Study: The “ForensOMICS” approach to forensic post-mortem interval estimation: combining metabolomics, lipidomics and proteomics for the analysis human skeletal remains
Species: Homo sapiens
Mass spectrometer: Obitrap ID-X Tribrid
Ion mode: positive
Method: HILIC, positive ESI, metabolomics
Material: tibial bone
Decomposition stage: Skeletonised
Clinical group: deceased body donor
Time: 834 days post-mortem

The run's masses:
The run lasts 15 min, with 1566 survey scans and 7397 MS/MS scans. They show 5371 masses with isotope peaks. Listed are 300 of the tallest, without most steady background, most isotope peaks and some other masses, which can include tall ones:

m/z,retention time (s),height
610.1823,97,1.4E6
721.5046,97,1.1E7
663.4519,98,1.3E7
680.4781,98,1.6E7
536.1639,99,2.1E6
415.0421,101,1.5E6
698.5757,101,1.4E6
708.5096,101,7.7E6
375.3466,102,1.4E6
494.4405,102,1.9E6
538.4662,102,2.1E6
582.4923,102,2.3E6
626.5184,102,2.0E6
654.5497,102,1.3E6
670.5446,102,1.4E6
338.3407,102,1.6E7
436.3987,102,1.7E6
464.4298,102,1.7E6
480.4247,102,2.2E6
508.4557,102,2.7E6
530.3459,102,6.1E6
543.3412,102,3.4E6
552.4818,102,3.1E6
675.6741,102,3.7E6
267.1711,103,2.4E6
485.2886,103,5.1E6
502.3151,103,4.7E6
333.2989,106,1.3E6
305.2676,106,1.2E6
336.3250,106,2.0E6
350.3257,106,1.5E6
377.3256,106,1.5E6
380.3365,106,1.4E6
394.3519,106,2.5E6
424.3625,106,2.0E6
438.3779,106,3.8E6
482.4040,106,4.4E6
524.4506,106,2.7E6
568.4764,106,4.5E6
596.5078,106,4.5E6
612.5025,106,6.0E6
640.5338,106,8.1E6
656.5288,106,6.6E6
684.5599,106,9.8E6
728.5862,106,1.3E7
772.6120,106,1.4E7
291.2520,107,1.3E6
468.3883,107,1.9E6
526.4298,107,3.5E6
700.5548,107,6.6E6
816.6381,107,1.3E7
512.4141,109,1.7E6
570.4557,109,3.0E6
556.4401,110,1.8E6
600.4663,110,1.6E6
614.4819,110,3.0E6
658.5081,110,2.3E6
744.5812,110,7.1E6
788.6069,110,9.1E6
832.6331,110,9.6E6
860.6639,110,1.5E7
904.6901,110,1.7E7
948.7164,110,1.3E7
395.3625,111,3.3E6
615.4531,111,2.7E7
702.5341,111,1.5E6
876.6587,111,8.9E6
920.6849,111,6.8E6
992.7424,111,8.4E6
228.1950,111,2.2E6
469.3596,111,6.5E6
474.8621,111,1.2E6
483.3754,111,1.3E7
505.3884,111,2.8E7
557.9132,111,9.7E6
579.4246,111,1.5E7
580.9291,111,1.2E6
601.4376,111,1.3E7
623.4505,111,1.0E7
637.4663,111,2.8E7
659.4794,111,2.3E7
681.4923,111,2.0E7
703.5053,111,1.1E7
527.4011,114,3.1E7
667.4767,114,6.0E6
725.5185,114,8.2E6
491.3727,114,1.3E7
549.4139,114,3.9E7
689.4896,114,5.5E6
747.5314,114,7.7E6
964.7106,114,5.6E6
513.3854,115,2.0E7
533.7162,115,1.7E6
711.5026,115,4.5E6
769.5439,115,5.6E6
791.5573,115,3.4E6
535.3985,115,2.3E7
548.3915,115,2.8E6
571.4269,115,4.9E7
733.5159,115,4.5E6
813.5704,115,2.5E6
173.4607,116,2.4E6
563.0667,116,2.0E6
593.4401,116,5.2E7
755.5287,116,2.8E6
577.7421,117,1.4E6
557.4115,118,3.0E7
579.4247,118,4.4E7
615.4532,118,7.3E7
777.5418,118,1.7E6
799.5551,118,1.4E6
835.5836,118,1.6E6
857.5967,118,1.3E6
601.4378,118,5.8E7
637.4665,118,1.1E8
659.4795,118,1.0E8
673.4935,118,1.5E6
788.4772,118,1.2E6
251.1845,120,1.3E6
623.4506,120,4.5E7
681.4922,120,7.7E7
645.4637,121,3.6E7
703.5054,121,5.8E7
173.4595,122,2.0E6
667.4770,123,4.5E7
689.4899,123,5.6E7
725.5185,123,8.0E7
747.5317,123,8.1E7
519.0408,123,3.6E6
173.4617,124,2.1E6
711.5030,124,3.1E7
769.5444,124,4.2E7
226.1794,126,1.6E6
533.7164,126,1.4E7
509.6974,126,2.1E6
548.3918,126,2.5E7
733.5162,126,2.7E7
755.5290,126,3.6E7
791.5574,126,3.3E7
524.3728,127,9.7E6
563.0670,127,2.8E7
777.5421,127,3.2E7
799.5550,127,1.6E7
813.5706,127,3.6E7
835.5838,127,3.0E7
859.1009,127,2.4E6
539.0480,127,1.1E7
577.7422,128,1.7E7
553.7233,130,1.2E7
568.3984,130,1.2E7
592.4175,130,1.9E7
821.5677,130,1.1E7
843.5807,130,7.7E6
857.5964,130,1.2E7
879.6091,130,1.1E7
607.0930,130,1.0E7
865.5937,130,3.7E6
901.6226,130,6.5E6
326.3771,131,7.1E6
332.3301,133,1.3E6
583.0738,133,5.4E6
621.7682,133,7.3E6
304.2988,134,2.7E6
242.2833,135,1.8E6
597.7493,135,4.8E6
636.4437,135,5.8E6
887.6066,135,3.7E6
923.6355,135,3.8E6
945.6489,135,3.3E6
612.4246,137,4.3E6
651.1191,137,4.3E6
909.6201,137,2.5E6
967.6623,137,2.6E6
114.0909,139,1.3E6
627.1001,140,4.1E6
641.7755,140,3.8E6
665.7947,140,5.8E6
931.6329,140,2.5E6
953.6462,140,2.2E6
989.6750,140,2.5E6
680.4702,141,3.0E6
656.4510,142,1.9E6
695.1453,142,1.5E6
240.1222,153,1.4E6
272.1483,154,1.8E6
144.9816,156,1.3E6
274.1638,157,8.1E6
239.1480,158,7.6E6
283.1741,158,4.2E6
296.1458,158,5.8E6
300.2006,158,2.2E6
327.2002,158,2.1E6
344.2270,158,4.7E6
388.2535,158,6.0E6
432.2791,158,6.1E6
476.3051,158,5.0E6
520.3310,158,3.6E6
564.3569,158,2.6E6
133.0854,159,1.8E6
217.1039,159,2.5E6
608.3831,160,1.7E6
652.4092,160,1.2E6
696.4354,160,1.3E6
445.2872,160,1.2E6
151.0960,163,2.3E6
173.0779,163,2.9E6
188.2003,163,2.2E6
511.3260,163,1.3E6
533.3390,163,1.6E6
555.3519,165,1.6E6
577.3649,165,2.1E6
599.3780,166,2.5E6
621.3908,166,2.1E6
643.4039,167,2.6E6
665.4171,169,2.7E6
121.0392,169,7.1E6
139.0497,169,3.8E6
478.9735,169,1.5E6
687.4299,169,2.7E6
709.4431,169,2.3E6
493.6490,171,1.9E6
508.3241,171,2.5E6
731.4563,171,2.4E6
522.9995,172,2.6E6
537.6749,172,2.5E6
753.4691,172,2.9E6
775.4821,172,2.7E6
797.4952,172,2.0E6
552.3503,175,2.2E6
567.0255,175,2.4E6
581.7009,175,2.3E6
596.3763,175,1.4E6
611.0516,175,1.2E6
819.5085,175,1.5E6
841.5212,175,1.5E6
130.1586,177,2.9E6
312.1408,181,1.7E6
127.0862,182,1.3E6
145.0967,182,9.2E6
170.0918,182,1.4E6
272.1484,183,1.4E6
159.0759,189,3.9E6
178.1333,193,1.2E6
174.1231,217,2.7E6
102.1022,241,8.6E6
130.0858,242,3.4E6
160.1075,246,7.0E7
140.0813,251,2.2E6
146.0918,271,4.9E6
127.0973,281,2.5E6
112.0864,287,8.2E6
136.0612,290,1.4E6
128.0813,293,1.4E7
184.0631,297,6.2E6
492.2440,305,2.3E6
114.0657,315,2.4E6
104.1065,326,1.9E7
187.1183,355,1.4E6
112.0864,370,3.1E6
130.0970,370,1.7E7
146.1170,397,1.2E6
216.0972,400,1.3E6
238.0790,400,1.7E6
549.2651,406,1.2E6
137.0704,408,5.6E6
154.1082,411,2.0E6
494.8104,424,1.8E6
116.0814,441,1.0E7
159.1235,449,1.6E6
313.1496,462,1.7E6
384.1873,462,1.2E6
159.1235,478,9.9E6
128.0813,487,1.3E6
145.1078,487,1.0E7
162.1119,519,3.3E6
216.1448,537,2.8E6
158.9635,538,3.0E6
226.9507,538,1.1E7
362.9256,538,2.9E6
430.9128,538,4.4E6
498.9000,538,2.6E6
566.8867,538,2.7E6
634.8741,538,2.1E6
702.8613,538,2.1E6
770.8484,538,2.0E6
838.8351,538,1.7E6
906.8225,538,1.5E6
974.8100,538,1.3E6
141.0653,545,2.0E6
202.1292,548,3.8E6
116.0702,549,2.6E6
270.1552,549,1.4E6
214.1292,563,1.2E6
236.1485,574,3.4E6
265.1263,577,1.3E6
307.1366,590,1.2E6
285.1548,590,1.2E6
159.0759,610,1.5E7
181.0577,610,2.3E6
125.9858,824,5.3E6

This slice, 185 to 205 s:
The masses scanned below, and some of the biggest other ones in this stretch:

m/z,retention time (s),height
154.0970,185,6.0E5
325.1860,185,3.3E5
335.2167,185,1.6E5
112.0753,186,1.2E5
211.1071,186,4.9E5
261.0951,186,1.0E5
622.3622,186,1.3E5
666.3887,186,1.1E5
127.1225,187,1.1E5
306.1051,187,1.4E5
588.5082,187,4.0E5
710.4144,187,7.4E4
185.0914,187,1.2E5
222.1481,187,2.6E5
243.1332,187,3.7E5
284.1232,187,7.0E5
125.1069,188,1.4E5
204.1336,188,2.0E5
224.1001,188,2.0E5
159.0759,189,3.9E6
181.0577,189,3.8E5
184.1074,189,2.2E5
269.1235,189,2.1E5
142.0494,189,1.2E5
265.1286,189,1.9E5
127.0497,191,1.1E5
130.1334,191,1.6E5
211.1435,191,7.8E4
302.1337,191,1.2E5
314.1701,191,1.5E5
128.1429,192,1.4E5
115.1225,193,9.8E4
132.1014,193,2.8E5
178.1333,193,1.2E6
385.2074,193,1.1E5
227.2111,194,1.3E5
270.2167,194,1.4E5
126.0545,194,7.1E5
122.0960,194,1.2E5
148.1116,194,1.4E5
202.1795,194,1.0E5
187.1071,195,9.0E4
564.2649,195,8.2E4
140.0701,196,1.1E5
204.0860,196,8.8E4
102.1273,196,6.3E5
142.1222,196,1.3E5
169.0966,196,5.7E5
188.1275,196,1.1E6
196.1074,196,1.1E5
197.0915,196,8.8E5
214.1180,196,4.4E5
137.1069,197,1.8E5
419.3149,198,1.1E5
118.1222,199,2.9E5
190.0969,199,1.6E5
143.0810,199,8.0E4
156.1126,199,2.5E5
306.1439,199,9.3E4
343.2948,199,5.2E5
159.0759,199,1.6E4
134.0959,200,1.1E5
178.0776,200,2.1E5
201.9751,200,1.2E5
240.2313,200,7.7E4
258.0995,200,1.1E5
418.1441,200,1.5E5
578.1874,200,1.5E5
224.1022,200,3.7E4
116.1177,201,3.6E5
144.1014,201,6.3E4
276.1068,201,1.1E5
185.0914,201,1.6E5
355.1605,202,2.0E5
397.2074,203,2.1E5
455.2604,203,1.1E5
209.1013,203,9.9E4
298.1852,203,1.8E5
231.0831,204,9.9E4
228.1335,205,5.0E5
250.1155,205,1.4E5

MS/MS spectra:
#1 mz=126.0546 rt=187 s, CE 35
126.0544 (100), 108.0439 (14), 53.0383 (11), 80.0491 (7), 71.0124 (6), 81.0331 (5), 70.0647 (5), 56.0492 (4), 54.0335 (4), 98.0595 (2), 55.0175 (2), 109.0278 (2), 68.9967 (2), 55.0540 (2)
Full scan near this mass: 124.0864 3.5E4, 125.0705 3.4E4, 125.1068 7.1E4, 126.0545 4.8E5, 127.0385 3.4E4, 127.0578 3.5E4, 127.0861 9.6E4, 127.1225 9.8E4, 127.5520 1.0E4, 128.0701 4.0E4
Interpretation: Ion formula C6H8NO2+; adduct and structure open. Estimated probability 1.00.
Peaks:
m/z 126.0544 precursor
m/z 109.0278 C6H5O2+ (loss of NH3)
m/z 108.0439 C6H6NO+ (loss of H2O)
m/z 98.0595 C5H8NO+ (loss of CO)
m/z 81.0331 C5H5O+ (loss of CH3NO)
m/z 80.0491 C5H6N+ (loss of CH2O2)
m/z 71.0124 C3H3O2+ (loss of C3H5N)
m/z 70.0647 C4H8N+ (loss of C2O2)
m/z 68.9967 C3HO2+ (loss of C3H7N)
m/z 56.0492 C3H6N+ (loss of C3H2O2)
m/z 55.0540 C4H7+ (loss of C2HNO2)
m/z 55.0175 C3H3O+ (loss of C3H5NO)
m/z 54.0335 C3H4N+ (loss of C3H4O2)
m/z 53.0383 C4H5+ (loss of C2H3NO2)

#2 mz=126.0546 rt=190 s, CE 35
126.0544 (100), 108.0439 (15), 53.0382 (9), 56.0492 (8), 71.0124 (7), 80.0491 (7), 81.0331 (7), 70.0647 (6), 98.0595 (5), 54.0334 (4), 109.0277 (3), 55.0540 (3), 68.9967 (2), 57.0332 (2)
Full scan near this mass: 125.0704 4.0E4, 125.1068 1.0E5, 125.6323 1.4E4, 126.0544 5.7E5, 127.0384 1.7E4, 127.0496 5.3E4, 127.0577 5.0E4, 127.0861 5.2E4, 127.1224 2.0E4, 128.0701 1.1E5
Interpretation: Ion formula C6H8NO2+; adduct and structure open. Possibly formed in the source. Estimated probability 1.00.
Peaks:
m/z 126.0544 precursor
m/z 109.0277 C6H5O2+ (loss of NH3)
m/z 108.0439 C6H6NO+ (loss of H2O)
m/z 98.0595 C5H8NO+ (loss of CO)
m/z 81.0331 C5H5O+ (loss of CH3NO)
m/z 80.0491 C5H6N+ (loss of CH2O2)
m/z 71.0124 C3H3O2+ (loss of C3H5N)
m/z 70.0647 C4H8N+ (loss of C2O2)
m/z 68.9967 C3HO2+ (loss of C3H7N)
m/z 57.0332 C3H5O+ (loss of C3H3NO)
m/z 56.0492 C3H6N+ (loss of C3H2O2)
m/z 55.0540 C4H7+ (loss of C2HNO2)
m/z 54.0334 C3H4N+ (loss of C3H4O2)
m/z 53.0382 C4H5+ (loss of C2H3NO2)

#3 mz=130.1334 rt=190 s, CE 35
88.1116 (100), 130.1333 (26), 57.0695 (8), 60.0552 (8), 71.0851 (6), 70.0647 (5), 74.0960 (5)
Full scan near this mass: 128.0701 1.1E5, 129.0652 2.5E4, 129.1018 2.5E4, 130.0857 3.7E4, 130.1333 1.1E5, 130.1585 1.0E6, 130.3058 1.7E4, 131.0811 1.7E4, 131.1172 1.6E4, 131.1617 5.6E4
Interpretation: Ion C6H16N3+, likely [M+H]+ of C6H15N3; structure open. Estimated probability 0.99. Likely class: Organonitrogen compounds.
Candidates for C6H15N3 [M+H]+, with the chance of each:
0.06 2-pentylguanidine, CCCCCN=C(N)N
0.05 2-(3-methylbutyl)guanidine, CC(C)CCN=C(N)N
0.89 none of these
Peaks:
m/z 130.1333 precursor
m/z 88.1116 C5H14N+ (loss of CH2N2)
m/z 74.0960 C4H12N+ (loss of C2H4N2)
m/z 71.0851 C5H11+ (loss of CH5N3)
m/z 70.0647 C4H8N+ (loss of C2H8N2)
m/z 57.0695 C4H9+ (loss of C2H7N3)

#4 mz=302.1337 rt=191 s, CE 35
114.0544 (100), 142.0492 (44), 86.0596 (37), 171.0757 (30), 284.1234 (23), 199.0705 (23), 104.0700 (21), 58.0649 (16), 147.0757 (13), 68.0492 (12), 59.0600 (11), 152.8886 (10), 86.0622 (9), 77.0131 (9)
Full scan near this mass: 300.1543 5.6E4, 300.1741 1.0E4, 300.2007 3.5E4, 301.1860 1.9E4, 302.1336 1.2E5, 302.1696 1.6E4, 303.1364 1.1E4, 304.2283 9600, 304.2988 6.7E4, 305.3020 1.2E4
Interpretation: Ion C12H20N3O6+, likely [M+H]+ of C12H19N3O6; structure open. Estimated probability 0.76. Likely class: Carboxylic acids and derivatives.
Peaks:
m/z 284.1234 C12H18N3O5+ (loss of H2O)
m/z 199.0705 C8H11N2O4+ (loss of C4H9NO2)
m/z 171.0757 C7H11N2O3+ (loss of C5H9NO3)
m/z 147.0757 C5H11N2O3+ (loss of C7H9NO3)
m/z 142.0492 C6H8NO3+ (loss of C6H12N2O3)
m/z 114.0544 C5H8NO2+ (loss of C7H12N2O4)
m/z 104.0700 C4H10NO2+ (loss of C8H10N2O4)
m/z 86.0596 C4H8NO+
m/z 77.0131 C4HN2+
m/z 68.0492 C4H6N+
m/z 59.0600 C2H7N2+
m/z 58.0649 C3H8N+

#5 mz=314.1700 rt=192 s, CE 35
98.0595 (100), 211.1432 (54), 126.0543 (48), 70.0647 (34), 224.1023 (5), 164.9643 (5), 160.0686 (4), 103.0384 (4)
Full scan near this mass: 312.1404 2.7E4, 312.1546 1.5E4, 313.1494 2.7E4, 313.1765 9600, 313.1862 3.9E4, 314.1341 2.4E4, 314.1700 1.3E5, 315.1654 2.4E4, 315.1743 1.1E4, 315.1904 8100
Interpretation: Ion C14H24N3O5+, likely [M+H]+ of C14H23N3O5; structure open. Estimated probability 0.98.
Candidates for C14H23N3O5 [M+H]+, with the chance of each:
0.08 CC(C)CC(NC(=O)C1CCCN1C=O)C(=O)NCC(=O)O (in silico)
0.08 CCC(C)C(NC(=O)C1CCCN1C=O)C(=O)NCC(=O)O (in silico)
0.84 none of these
Peaks:
m/z 224.1023 C10H14N3O3+ (loss of C4H10O2)
m/z 211.1432 C11H19N2O2+ (loss of C3H5NO3)
m/z 126.0543 C6H8NO2+ (loss of C8H16N2O3)
m/z 103.0384 C4H7O3+
m/z 98.0595 C5H8NO+
m/z 70.0647 C4H8N+

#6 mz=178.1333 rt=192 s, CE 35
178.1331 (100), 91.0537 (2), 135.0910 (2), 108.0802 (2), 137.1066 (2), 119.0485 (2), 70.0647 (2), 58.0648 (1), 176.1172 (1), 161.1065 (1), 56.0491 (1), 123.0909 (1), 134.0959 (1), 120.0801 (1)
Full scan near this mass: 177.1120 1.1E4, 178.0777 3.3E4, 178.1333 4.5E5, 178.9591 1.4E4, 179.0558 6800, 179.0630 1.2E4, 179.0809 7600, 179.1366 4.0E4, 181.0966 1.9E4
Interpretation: Ion formula C10H16N3+; adduct and structure open. Estimated probability 0.99.
Peaks:
m/z 178.1331 precursor
m/z 161.1065 C10H13N2+ (loss of NH3)
m/z 137.1066 C8H13N2+ (loss of C2H3N)
m/z 135.0910 C8H11N2+ (loss of C2H5N)
m/z 134.0959 C9H12N+ (loss of CH4N2)
m/z 123.0909 C7H11N2+ (loss of C3H5N)
m/z 120.0801 C8H10N+ (loss of C2H6N2)
m/z 108.0802 C7H10N+ (loss of C3H6N2)
m/z 91.0537 C7H7+ (loss of C3H9N3)
m/z 70.0647 C4H8N+ (loss of C6H8N2)
m/z 58.0648 C3H8N+ (loss of C7H8N2)
m/z 56.0491 C3H6N+ (loss of C7H10N2)

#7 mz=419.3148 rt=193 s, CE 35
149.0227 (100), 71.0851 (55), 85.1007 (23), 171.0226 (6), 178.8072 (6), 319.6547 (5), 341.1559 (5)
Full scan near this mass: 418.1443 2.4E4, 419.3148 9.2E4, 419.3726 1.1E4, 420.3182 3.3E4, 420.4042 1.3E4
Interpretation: Ion C26H43O4+, likely [M+H]+ of C26H42O4; structure open. Estimated probability 0.96. Likely class: Benzene and substituted derivatives.
Peaks:
m/z 149.0227 C8H5O3+
m/z 85.1007 C6H13+
m/z 71.0851 C5H11+

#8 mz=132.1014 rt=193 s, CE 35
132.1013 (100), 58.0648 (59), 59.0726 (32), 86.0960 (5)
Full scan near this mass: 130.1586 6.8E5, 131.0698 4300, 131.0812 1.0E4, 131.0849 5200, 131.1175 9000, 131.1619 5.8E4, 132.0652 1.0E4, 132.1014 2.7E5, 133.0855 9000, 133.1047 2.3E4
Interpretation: Ion formula C6H14NO2+; adduct and structure open. Estimated probability 1.00.
Candidates for C6H13NO2 [M+H]+, with the chance of each:
0.14 Alanine betaine, CC(C(=O)[O-])[N+](C)(C)C
0.86 none of these
Peaks:
m/z 132.1013 precursor
m/z 86.0960 C5H12N+ (loss of CH2O2)
m/z 58.0648 C3H8N+ (loss of C3H6O2)

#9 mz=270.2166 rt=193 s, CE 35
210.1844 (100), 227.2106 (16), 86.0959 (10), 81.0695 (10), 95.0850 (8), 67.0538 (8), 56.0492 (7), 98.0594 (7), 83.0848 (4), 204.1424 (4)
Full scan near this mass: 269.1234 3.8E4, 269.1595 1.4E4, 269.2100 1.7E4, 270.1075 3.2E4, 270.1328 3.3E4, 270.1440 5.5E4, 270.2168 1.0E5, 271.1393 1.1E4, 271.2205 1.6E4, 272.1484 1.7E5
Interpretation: Ion C14H28N3O2+, likely [M+H]+ of C14H27N3O2; structure open. Estimated probability 0.86. The spectrum may be mixed.
Peaks:
m/z 227.2106 C13H27N2O+ (loss of HNCO)
m/z 210.1844 C13H24NO+ (loss of CH4N2O)
m/z 98.0594 C5H8NO+ (loss of C9H20N2O)
m/z 95.0850 C7H11+ (loss of C7H17N3O2)
m/z 86.0959 C5H12N+ (loss of C9H16N2O2)
m/z 83.0848 C6H11+ (loss of C8H17N3O2)
m/z 81.0695 C6H9+ (loss of C8H19N3O2)
m/z 67.0538 C5H7+
m/z 56.0492 C3H6N+

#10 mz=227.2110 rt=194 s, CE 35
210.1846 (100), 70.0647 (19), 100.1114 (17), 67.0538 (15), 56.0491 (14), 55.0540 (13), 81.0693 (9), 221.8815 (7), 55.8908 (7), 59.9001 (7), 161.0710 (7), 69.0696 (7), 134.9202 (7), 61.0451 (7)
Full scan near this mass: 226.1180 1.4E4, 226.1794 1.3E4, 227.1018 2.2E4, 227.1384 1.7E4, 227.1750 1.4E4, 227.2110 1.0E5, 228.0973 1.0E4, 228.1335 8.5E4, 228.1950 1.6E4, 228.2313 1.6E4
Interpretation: Tentative composition C13H27N2O+. This scan alone may not settle the call. Estimated probability 0.80.
Peaks:
m/z 210.1846 C13H24NO+ (loss of NH3)
m/z 100.1114 C6H14N+ (loss of C7H13NO)
m/z 81.0693 C6H9+ (loss of C7H18N2O)
m/z 70.0647 C4H8N+ (loss of C9H19NO)
m/z 69.0696 C5H9+ (loss of C8H18N2O)
m/z 67.0538 C5H7+ (loss of C8H20N2O)
m/z 56.0491 C3H6N+ (loss of C10H21NO)
m/z 55.0540 C4H7+ (loss of C9H20N2O)

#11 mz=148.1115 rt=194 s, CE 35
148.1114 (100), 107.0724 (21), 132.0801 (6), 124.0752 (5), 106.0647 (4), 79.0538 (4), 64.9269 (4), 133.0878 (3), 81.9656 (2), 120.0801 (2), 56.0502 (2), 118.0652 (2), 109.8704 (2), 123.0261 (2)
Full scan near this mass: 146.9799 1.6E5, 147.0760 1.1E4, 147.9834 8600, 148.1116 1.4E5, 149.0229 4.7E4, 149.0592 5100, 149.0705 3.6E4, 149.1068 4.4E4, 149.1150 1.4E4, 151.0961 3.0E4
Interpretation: Ion formula C10H14N+; adduct and structure open. Estimated probability 0.97.
Peaks:
m/z 148.1114 precursor
m/z 132.0801 C9H10N+ (loss of CH4)
m/z 120.0801 C8H10N+ (loss of C2H4)
m/z 118.0652 C8H8N+ (loss of C2H6)
m/z 107.0724 C7H9N+•
m/z 106.0647 C7H8N+ (loss of C3H6)
m/z 79.0538 C6H7+ (loss of C4H7N)

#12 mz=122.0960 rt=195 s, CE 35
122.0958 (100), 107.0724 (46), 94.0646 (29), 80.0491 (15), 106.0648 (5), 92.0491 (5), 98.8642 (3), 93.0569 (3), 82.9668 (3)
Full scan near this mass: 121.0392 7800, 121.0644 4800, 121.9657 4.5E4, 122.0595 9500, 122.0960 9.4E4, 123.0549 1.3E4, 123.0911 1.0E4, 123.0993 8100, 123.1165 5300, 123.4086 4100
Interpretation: Ion C8H12N+, likely [M+H]+ of C8H11N; structure open. Estimated probability 0.90.
Peaks:
m/z 122.0958 precursor
m/z 107.0724 C7H9N+•
m/z 106.0648 C7H8N+ (loss of CH4)
m/z 94.0646 C6H8N+ (loss of C2H4)
m/z 92.0491 C6H6N+ (loss of C2H6)
m/z 80.0491 C5H6N+ (loss of C3H6)

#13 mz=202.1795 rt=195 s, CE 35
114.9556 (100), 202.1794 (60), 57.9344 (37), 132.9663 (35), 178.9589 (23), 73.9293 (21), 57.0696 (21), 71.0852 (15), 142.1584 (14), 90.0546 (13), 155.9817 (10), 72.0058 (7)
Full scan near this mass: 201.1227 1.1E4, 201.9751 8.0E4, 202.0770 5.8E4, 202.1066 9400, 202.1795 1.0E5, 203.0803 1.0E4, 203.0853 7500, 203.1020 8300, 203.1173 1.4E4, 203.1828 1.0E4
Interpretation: Tentative composition C11H24NO2+. The spectrum may be mixed.

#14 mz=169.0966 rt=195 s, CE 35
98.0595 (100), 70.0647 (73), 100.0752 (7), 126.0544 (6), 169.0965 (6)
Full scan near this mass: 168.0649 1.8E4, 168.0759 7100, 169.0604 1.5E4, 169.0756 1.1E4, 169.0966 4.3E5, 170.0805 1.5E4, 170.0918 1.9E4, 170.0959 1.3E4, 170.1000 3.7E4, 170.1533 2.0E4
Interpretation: Ion formula C8H13N2O2+; adduct and structure open. Estimated probability 1.00.
Peaks:
m/z 169.0965 precursor
m/z 126.0544 C6H8NO2+ (loss of C2H5N)
m/z 100.0752 C5H10NO+ (loss of C3H3NO)
m/z 98.0595 C5H8NO+ (loss of C3H5NO)
m/z 70.0647 C4H8N+ (loss of C4H5NO2)

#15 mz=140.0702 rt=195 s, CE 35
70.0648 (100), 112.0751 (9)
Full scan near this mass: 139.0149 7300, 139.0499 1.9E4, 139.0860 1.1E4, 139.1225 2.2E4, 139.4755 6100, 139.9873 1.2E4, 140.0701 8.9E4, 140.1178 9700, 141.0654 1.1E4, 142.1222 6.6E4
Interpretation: Ion formula C7H10NO2+; adduct and structure open. Possibly formed in the source. Estimated probability 1.00.
Peaks:
m/z 112.0751 C6H10NO+ (loss of CO)
m/z 70.0648 C4H8N+ (loss of C3H2O2)

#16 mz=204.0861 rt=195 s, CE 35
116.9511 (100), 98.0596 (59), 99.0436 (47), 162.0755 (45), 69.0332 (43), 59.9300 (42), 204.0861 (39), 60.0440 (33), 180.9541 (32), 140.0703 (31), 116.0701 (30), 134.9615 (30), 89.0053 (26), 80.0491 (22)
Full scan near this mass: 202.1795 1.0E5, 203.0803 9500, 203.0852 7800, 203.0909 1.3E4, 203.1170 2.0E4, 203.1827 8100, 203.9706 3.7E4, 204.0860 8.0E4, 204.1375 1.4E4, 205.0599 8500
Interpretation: Tentative composition C8H14NO5+. Estimated probability 0.60.
Candidates for C8H15NO6 [M+H-H2O]+, with the chance of each:
0.10 CC(=O)NC(CC(O)C(O)CO)C(=O)O (in silico)
0.90 none of these
Peaks:
m/z 204.0861 precursor
m/z 162.0755 C6H12NO4+ (loss of C2H2O)
m/z 140.0703 C7H10NO2+ (loss of CH2O2 + H2O)
m/z 116.0701 C5H10NO2+ (loss of C3H4O3)
m/z 99.0436 C5H7O2+ (loss of C3H7NO3)
m/z 98.0596 C5H8NO+ (loss of C3H6O4)
m/z 80.0491 C5H6N+ (loss of C3H8O5)
m/z 69.0332 C4H5O+ (loss of C4H9NO4)
m/z 60.0440 C2H6NO+ (loss of C6H8O4)

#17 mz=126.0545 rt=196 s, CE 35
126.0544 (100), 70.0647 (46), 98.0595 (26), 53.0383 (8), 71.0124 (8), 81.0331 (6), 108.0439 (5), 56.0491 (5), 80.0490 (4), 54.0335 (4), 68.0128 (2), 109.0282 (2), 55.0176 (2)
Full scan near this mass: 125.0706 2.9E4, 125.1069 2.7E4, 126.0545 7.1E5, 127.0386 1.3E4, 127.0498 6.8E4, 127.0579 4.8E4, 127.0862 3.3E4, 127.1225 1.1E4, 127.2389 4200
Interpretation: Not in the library, but it fragments like 4-Methylcatechol (Cc1ccc(O)c(O)c1) offset by +0.9952 = +N -CH. That gives C6H7NO2 ([M+H]+). The link is tentative.
Peaks:
m/z 126.0544 precursor
m/z 108.0439 C6H6NO+ (loss of H2O)
m/z 98.0595 C5H8NO+ (loss of CO)
m/z 80.0490 C5H6N+ (loss of CH2O2)
m/z 70.0647 C4H8N+ (loss of C2O2)
m/z 56.0491 C3H6N+ (loss of C3H2O2)
m/z 55.0176 C3H3O+ (loss of C3H5NO)
m/z 54.0335 C3H4N+ (loss of C3H4O2)
m/z 53.0383 C4H5+ (loss of C2H3NO2)

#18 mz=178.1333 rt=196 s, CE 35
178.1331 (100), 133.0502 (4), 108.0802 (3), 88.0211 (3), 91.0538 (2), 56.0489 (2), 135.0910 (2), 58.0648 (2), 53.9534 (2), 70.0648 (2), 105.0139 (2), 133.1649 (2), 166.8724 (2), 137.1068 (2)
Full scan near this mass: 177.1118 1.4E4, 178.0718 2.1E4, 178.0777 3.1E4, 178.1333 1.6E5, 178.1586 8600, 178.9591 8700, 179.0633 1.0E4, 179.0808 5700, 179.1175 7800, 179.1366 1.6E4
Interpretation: Ion formula C10H16N3+; adduct and structure open. Estimated probability 0.91.
Peaks:
m/z 178.1331 precursor
m/z 137.1068 C8H13N2+ (loss of C2H3N)
m/z 135.0910 C8H11N2+ (loss of C2H5N)
m/z 108.0802 C7H10N+ (loss of C3H6N2)
m/z 91.0538 C7H7+ (loss of C3H9N3)
m/z 70.0648 C4H8N+ (loss of C6H8N2)
m/z 58.0648 C3H8N+ (loss of C7H8N2)
m/z 56.0489 C3H6N+ (loss of C7H10N2)

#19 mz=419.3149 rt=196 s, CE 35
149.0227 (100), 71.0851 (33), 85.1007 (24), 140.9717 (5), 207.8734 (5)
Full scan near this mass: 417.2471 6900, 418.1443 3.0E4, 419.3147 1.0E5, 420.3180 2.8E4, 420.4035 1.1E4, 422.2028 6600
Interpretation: [M+H]+ of C26H42O4; probably Diisononyl phthalate, CC(C)CCCCCCOC(=O)c1ccccc1C(=O)OCCCCCCC(C)C or a near isomer. Estimated probability 0.83. Likely class: Benzene and substituted derivatives.
Candidates for C26H42O4 [M+H]+, with the chance of each:
0.21 Diisononyl phthalate, CC(C)CCCCCCOC(=O)c1ccccc1C(=O)OCCCCCCC(C)C
0.09 Bis(3,5,5-trimethylhexyl) phthalate, CC(CCOC(=O)c1ccccc1C(=O)OCCC(C)CC(C)(C)C)CC(C)(C)C
0.05 bis(2,4-dimethylheptyl) benzene-1,2-dicarboxylate, CCCC(C)CC(C)COC(=O)c1ccccc1C(=O)OCC(C)CC(C)CCC
0.04 Dinonyl phthalate, CCCCCCCCCOC(=O)c1ccccc1C(=O)OCCCCCCCCC
0.61 none of these
Peaks:
m/z 149.0227 C8H5O3+
m/z 85.1007 C6H13+
m/z 71.0851 C5H11+

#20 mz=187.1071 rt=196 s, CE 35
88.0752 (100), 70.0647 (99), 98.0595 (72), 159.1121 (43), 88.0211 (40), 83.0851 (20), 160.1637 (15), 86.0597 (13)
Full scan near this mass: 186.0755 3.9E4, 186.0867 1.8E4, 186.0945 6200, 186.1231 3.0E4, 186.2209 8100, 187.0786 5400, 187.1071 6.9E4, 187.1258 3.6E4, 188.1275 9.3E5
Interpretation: Ion formula C8H15N2O3+; adduct and structure open. Estimated probability 0.99. Likely class: Carboxylic acids and derivatives.
Peaks:
m/z 159.1121 C7H15N2O2+ (loss of CO)
m/z 98.0595 C5H8NO+ (loss of C3H7NO2)
m/z 88.0752 C4H10NO+ (loss of C4H5NO2)
m/z 86.0597 C4H8NO+ (loss of C4H7NO2)
m/z 83.0851 C6H11+ (loss of C2H4N2O3)
m/z 70.0647 C4H8N+ (loss of C4H7NO3)

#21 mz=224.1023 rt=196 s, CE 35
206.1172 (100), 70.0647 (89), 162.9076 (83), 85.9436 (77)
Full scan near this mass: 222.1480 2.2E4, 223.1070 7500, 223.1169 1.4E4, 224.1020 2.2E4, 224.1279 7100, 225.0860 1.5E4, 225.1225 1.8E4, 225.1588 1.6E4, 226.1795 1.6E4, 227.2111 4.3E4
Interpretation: Ion formula C10H14N3O3+; adduct and structure open. This scan alone may not settle the call. Much of the strong signal is not assigned to this ion.

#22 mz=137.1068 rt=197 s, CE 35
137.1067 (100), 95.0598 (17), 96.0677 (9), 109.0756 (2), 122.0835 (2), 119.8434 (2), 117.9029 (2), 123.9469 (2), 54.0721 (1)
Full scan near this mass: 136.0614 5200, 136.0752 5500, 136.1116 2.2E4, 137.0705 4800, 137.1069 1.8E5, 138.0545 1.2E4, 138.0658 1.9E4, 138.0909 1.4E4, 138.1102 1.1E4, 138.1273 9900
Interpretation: Ion formula C8H13N2+; adduct and structure open. Estimated probability 1.00.
Peaks:
m/z 137.1067 precursor
m/z 122.0835 C7H10N2+•
m/z 109.0756 C6H9N2+ (loss of C2H4)
m/z 95.0598 C5H7N2+ (loss of C3H6)

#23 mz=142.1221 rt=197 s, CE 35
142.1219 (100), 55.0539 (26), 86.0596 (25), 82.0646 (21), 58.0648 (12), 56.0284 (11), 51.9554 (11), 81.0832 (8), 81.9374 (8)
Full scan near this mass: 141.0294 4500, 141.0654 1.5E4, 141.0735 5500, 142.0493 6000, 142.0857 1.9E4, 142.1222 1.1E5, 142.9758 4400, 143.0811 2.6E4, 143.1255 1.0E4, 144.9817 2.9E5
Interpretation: Ion formula C8H16NO+; adduct and structure open. Estimated probability 0.96.
Peaks:
m/z 142.1219 precursor
m/z 86.0596 C4H8NO+ (loss of C4H8)
m/z 82.0646 C5H8N+ (loss of C3H8O)
m/z 58.0648 C3H8N+ (loss of C5H8O)
m/z 55.0539 C4H7+ (loss of C4H9NO)

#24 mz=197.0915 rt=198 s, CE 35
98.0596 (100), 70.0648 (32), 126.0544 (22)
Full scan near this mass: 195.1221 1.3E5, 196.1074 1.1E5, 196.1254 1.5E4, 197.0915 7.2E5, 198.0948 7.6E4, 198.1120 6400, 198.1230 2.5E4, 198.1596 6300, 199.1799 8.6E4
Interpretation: Ion formula C9H13N2O3+; adduct and structure open. Estimated probability 0.99.
Candidates for C9H14N2O4 [M+H-H2O]+, with the chance of each:
0.23 2-[[2-(2-oxopyrrolidin-1-yl)acetyl]amino]propanoic acid, CC(NC(=O)CN1CCCC1=O)C(=O)O
0.77 none of these
Peaks:
m/z 126.0544 C6H8NO2+ (loss of C3H5NO)
m/z 98.0596 C5H8NO+ (loss of C4H5NO2)
m/z 70.0648 C4H8N+ (loss of C5H5NO3)

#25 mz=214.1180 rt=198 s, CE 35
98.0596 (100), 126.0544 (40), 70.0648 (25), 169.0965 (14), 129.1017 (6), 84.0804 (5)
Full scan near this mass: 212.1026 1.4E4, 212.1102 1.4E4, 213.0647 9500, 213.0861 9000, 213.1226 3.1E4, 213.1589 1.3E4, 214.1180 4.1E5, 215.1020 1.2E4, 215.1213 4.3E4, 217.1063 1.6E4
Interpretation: Ion C9H16N3O3+, likely [M+H]+ of C9H15N3O3; structure open. Estimated probability 0.91.
Candidates for C9H15N3O3 [M+H]+, with the chance of each:
0.13 CC(NC(=O)C1CCCN1C=O)C(N)=O (in silico)
0.08 2-[[2-(2-oxopyrrolidin-1-yl)acetyl]amino]propanamide, CC(NC(=O)CN1CCCC1=O)C(N)=O
0.79 none of these
Peaks:
m/z 169.0965 C8H13N2O2+ (loss of CH3NO)
m/z 129.1017 C6H13N2O+ (loss of C3H3NO2)
m/z 126.0544 C6H8NO2+ (loss of C3H8N2O)
m/z 98.0596 C5H8NO+ (loss of C4H8N2O2)
m/z 84.0804 C5H10N+ (loss of C4H6N2O3)
m/z 70.0648 C4H8N+ (loss of C5H8N2O3)

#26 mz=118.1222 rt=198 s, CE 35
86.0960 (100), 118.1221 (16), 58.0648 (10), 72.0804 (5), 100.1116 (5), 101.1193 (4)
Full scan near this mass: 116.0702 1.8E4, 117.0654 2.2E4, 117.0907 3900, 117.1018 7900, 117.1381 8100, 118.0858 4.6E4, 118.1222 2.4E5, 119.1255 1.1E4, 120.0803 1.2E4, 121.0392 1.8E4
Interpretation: Ion formula C6H16NO+; adduct and structure open. Estimated probability 1.00.
Peaks:
m/z 118.1221 precursor
m/z 100.1116 C6H14N+ (loss of H2O)
m/z 86.0960 C5H12N+ (loss of CH4O)
m/z 72.0804 C4H10N+ (loss of C2H6O)
m/z 58.0648 C3H8N+ (loss of C3H8O)

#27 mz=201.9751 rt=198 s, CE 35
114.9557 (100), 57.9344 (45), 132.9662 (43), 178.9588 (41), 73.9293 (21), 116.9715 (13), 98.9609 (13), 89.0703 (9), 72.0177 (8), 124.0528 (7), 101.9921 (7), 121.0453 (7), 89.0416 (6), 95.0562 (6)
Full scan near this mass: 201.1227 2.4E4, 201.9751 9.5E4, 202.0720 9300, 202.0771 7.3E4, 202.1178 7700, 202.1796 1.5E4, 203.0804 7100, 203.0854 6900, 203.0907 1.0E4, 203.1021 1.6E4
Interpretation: Reads as inorganic or metal-containing ion. Estimated probability 0.80. The spectrum may be mixed.

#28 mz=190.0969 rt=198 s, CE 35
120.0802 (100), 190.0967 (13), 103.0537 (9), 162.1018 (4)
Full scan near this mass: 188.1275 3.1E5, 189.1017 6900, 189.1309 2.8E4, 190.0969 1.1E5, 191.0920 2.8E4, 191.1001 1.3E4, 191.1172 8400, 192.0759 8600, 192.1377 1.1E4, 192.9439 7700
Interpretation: Ion C10H12N3O+, likely [M+H]+ of C10H11N3O; structure open. Estimated probability 0.98.
Candidates for C10H11N3O [M+H]+, with the chance of each:
0.13 2-amino-4-benzyl-1,4-dihydroimidazol-5-one, NC1=NC(Cc2ccccc2)C(=O)N1
0.87 none of these
Peaks:
m/z 190.0967 precursor
m/z 162.1018 C9H12N3+ (loss of CO)
m/z 120.0802 C8H10N+ (loss of C2H2N2O)
m/z 103.0537 C8H7+ (loss of C2H5N3O)

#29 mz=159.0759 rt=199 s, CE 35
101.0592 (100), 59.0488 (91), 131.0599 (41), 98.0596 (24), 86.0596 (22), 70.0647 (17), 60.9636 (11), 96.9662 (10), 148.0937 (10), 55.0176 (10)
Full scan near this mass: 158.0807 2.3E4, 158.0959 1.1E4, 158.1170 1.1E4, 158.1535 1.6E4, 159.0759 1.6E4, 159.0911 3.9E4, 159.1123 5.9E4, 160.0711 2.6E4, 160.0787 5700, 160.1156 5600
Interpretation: Unknown. The spectrum may be mixed.

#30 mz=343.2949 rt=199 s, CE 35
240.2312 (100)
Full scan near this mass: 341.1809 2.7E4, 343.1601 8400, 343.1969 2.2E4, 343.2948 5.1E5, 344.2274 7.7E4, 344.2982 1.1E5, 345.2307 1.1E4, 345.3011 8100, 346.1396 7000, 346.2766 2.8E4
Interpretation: Level 2: Lauramidopropyl betaine | C19H38N2O3 | [M+H]+ | C(C)CCCCCCCCCC(=O)NCCC[N+](C)(C)CC(=O)[O-] Branching and double-bond position are not determined by this spectrum.
Peaks:
m/z 240.2312 C15H30NO+ (loss of C4H9NO2)

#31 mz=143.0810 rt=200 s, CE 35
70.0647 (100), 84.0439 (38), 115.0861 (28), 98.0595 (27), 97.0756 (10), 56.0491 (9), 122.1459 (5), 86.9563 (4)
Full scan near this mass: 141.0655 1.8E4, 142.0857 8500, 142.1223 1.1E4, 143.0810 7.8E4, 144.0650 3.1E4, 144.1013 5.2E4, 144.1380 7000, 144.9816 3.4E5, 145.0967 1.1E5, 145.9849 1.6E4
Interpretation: Ion formula C6H11N2O2+; adduct and structure open. Estimated probability 0.99.
Peaks:
m/z 115.0861 C5H11N2O+ (loss of CO)
m/z 98.0595 C5H8NO+ (loss of CH3NO)
m/z 97.0756 C5H9N2+ (loss of CH2O2)
m/z 84.0439 C4H6NO+ (loss of C2H5NO)
m/z 70.0647 C4H8N+ (loss of C2H3NO2)
m/z 56.0491 C3H6N+ (loss of C3H5NO2)

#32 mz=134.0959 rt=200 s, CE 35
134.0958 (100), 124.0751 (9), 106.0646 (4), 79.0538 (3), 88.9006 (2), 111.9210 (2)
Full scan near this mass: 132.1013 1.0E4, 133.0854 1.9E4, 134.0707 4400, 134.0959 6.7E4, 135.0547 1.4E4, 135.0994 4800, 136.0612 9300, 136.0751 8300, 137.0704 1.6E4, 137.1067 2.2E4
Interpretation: Ion formula C9H12N+; adduct and structure open. Possibly formed in the source.

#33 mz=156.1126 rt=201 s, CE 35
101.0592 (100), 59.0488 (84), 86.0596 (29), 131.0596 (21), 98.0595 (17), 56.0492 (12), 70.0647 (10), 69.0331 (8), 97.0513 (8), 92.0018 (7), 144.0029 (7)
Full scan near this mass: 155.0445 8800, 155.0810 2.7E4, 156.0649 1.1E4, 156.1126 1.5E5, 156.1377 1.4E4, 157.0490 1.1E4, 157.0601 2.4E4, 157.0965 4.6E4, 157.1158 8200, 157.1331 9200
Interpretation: Tentative composition C7H14N3O+. Estimated probability 0.61.
Peaks:
m/z 98.0595 C5H8NO+ (loss of C2H6N2)
m/z 86.0596 C4H8NO+ (loss of C3H6N2)
m/z 70.0647 C4H8N+ (loss of C3H6N2O)
m/z 69.0331 C4H5O+ (loss of C3H9N3)
m/z 59.0488 C3H7O+ (loss of C4H7N3)
m/z 56.0492 C3H6N+ (loss of C4H8N2O)

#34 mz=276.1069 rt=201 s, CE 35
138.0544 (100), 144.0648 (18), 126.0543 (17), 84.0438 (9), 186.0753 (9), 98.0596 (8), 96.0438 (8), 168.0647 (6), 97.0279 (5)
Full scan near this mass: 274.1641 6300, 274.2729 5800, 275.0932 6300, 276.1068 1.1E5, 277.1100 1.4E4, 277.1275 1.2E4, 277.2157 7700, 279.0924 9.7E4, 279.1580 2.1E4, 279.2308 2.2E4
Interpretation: Ion formula C11H18NO7+; adduct and structure open. Estimated probability 1.00. Likely class: Organooxygen compounds.
Peaks:
m/z 186.0753 C8H12NO4+ (loss of C3H6O3)
m/z 168.0647 C8H10NO3+ (loss of C3H8O4)
m/z 144.0648 C6H10NO3+ (loss of C5H8O4)
m/z 138.0544 C7H8NO2+ (loss of C4H10O5)
m/z 126.0543 C6H8NO2+ (loss of C5H10O5)
m/z 98.0596 C5H8NO+ (loss of C6H10O6)
m/z 97.0279 C5H5O2+ (loss of C6H13NO5)
m/z 96.0438 C5H6NO+ (loss of C6H12O6)
m/z 84.0438 C4H6NO+ (loss of C7H12O6)

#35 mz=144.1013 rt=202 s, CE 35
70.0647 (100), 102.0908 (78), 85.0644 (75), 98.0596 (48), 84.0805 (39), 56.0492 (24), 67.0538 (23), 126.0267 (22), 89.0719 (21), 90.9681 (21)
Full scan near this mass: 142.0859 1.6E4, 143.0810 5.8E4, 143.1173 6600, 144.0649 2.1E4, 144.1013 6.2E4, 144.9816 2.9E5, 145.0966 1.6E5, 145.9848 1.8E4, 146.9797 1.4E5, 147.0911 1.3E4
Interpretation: Ion formula C7H14NO2+; adduct and structure open. Estimated probability 0.96.
Peaks:
m/z 102.0908 C5H12NO+ (loss of C2H2O)
m/z 98.0596 C5H8NO+ (loss of C2H6O)
m/z 85.0644 C5H9O+ (loss of C2H5NO)
m/z 84.0805 C5H10N+ (loss of C2H4O2)
m/z 70.0647 C4H8N+ (loss of C3H6O2)
m/z 67.0538 C5H7+ (loss of C2H7NO2)
m/z 56.0492 C3H6N+ (loss of C4H8O2)

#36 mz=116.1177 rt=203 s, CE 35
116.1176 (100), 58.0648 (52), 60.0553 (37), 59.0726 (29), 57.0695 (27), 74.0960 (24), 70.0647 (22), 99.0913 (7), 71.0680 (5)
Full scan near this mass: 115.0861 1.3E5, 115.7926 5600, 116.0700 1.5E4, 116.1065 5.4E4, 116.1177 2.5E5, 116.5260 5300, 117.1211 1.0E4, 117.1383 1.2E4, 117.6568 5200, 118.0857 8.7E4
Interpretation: Ion formula C5H14N3+; adduct and structure open. Estimated probability 0.99.
Peaks:
m/z 116.1176 precursor
m/z 99.0913 C5H11N2+ (loss of NH3)
m/z 74.0960 C4H12N+ (loss of CH2N2)
m/z 70.0647 C4H8N+ (loss of CH6N2)
m/z 58.0648 C3H8N+ (loss of C2H6N2)
m/z 57.0695 C4H9+ (loss of CH5N3)

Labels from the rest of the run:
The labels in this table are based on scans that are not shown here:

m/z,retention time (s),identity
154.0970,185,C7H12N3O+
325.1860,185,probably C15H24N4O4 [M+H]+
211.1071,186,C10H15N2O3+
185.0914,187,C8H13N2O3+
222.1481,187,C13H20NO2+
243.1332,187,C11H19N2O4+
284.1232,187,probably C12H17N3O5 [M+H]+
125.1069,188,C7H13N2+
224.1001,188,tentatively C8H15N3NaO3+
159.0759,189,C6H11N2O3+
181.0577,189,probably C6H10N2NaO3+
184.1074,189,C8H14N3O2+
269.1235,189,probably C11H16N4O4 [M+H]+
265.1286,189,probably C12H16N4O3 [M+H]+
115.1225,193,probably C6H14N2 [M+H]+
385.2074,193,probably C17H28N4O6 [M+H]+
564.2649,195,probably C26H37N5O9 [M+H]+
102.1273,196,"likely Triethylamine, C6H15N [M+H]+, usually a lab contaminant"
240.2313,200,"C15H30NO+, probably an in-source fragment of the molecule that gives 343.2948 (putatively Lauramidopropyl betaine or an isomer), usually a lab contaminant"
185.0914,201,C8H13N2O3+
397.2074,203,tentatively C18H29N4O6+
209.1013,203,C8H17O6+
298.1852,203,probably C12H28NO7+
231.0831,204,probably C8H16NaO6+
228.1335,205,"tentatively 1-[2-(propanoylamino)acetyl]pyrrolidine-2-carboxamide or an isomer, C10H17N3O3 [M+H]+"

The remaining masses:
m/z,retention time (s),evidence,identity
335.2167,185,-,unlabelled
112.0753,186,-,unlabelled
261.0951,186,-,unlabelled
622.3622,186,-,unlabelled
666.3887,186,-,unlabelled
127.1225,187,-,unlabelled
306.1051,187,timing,probably [M+Na]+ of the molecule that gives 284.1232 (C12H17N3O5)
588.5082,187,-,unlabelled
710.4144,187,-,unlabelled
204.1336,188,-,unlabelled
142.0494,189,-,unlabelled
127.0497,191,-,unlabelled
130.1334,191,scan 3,probably C6H15N3 [M+H]+
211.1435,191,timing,probably an in-source fragment of the molecule that gives 314.1701 (C14H23N3O5)
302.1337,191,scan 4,probably C12H19N3O6 [M+H]+
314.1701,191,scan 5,probably C14H23N3O5 [M+H]+
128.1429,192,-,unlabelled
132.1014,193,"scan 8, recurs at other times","C6H14NO2+ (perhaps background, or a peak's tail)"
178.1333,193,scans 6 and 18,C10H16N3+
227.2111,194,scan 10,tentatively C13H27N2O+
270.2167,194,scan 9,probably C14H27N3O2 [M+H]+ (the spectrum may be mixed)
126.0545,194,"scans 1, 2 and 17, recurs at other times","probably C6H7NO2 [M+H]+ (perhaps background, or a peak's tail)"
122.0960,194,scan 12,probably C8H11N [M+H]+
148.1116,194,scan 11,C10H14N+
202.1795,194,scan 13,tentatively C11H24NO2+ (the spectrum may be mixed)
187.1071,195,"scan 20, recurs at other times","C8H15N2O3+ (perhaps background, or a peak's tail)"
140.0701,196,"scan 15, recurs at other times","C7H10NO2+ (perhaps background, or a peak's tail)"
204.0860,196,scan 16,tentatively C8H14NO5+
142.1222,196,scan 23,C8H16NO+
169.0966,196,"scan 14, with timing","C8H13N2O2+, probably an in-source fragment of the molecule that gives 214.1180 (C9H15N3O3)"
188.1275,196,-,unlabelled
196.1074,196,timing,probably [M+H-H2O]+ of the molecule that gives 214.1180 (C9H15N3O3)
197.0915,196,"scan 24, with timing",probably [M+H-NH3]+ of the molecule that gives 214.1180 (C9H15N3O3)
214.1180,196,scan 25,probably C9H15N3O3 [M+H]+
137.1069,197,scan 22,C8H13N2+
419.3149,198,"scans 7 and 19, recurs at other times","likely Diisononyl phthalate or an isomer, C26H42O4 [M+H]+, usually a lab contaminant (perhaps background, or a peak's tail)"
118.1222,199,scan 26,C6H16NO+
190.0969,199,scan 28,probably C10H11N3O [M+H]+
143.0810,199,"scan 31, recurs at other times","C6H11N2O2+ (perhaps background, or a peak's tail)"
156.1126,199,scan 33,tentatively C7H14N3O+
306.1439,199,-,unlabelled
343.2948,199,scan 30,"putatively Lauramidopropyl betaine or an isomer, C19H38N2O3 [M+H]+, usually a lab contaminant"
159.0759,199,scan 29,unlabelled
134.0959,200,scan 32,probably C9H12N+
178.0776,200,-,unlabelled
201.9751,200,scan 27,probably an inorganic or metal-containing ion
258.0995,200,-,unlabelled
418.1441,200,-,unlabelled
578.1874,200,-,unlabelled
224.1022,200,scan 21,probably C10H14N3O3+ (the spectrum may be mixed)
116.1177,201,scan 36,C5H14N3+
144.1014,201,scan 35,C7H14NO2+
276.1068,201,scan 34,C11H18NO7+
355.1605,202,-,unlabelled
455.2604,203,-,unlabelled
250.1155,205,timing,probably [M+Na]+ of the molecule that gives 228.1335 (C10H17N3O3)

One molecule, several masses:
- At 187 s, 2 masses probably come from one molecule, C12H17N3O5: 284.1232 [M+H]+ and 306.1051 [M+Na]+.
- At 191 s, 2 masses probably come from one molecule, C14H23N3O5: 314.1701 [M+H]+ and 211.1435 fragment.
- At 196 s, 4 masses probably come from one molecule, C9H15N3O3: 214.1180 [M+H]+, 196.1074 [M+H-H2O]+, 197.0915 [M+H-NH3]+ and 169.0966 fragment.
- At 199 s, 2 masses probably come from one molecule, putatively Lauramidopropyl betaine or an isomer (C19H38N2O3), usually a lab contaminant: 343.2948 [M+H]+ and 240.2313 fragment.
- At 205 s, 2 masses probably come from one molecule, tentatively 1-[2-(propanoylamino)acetyl]pyrrolidine-2-carboxamide or an isomer (C10H17N3O3): 228.1335 [M+H]+ and 250.1155 [M+Na]+.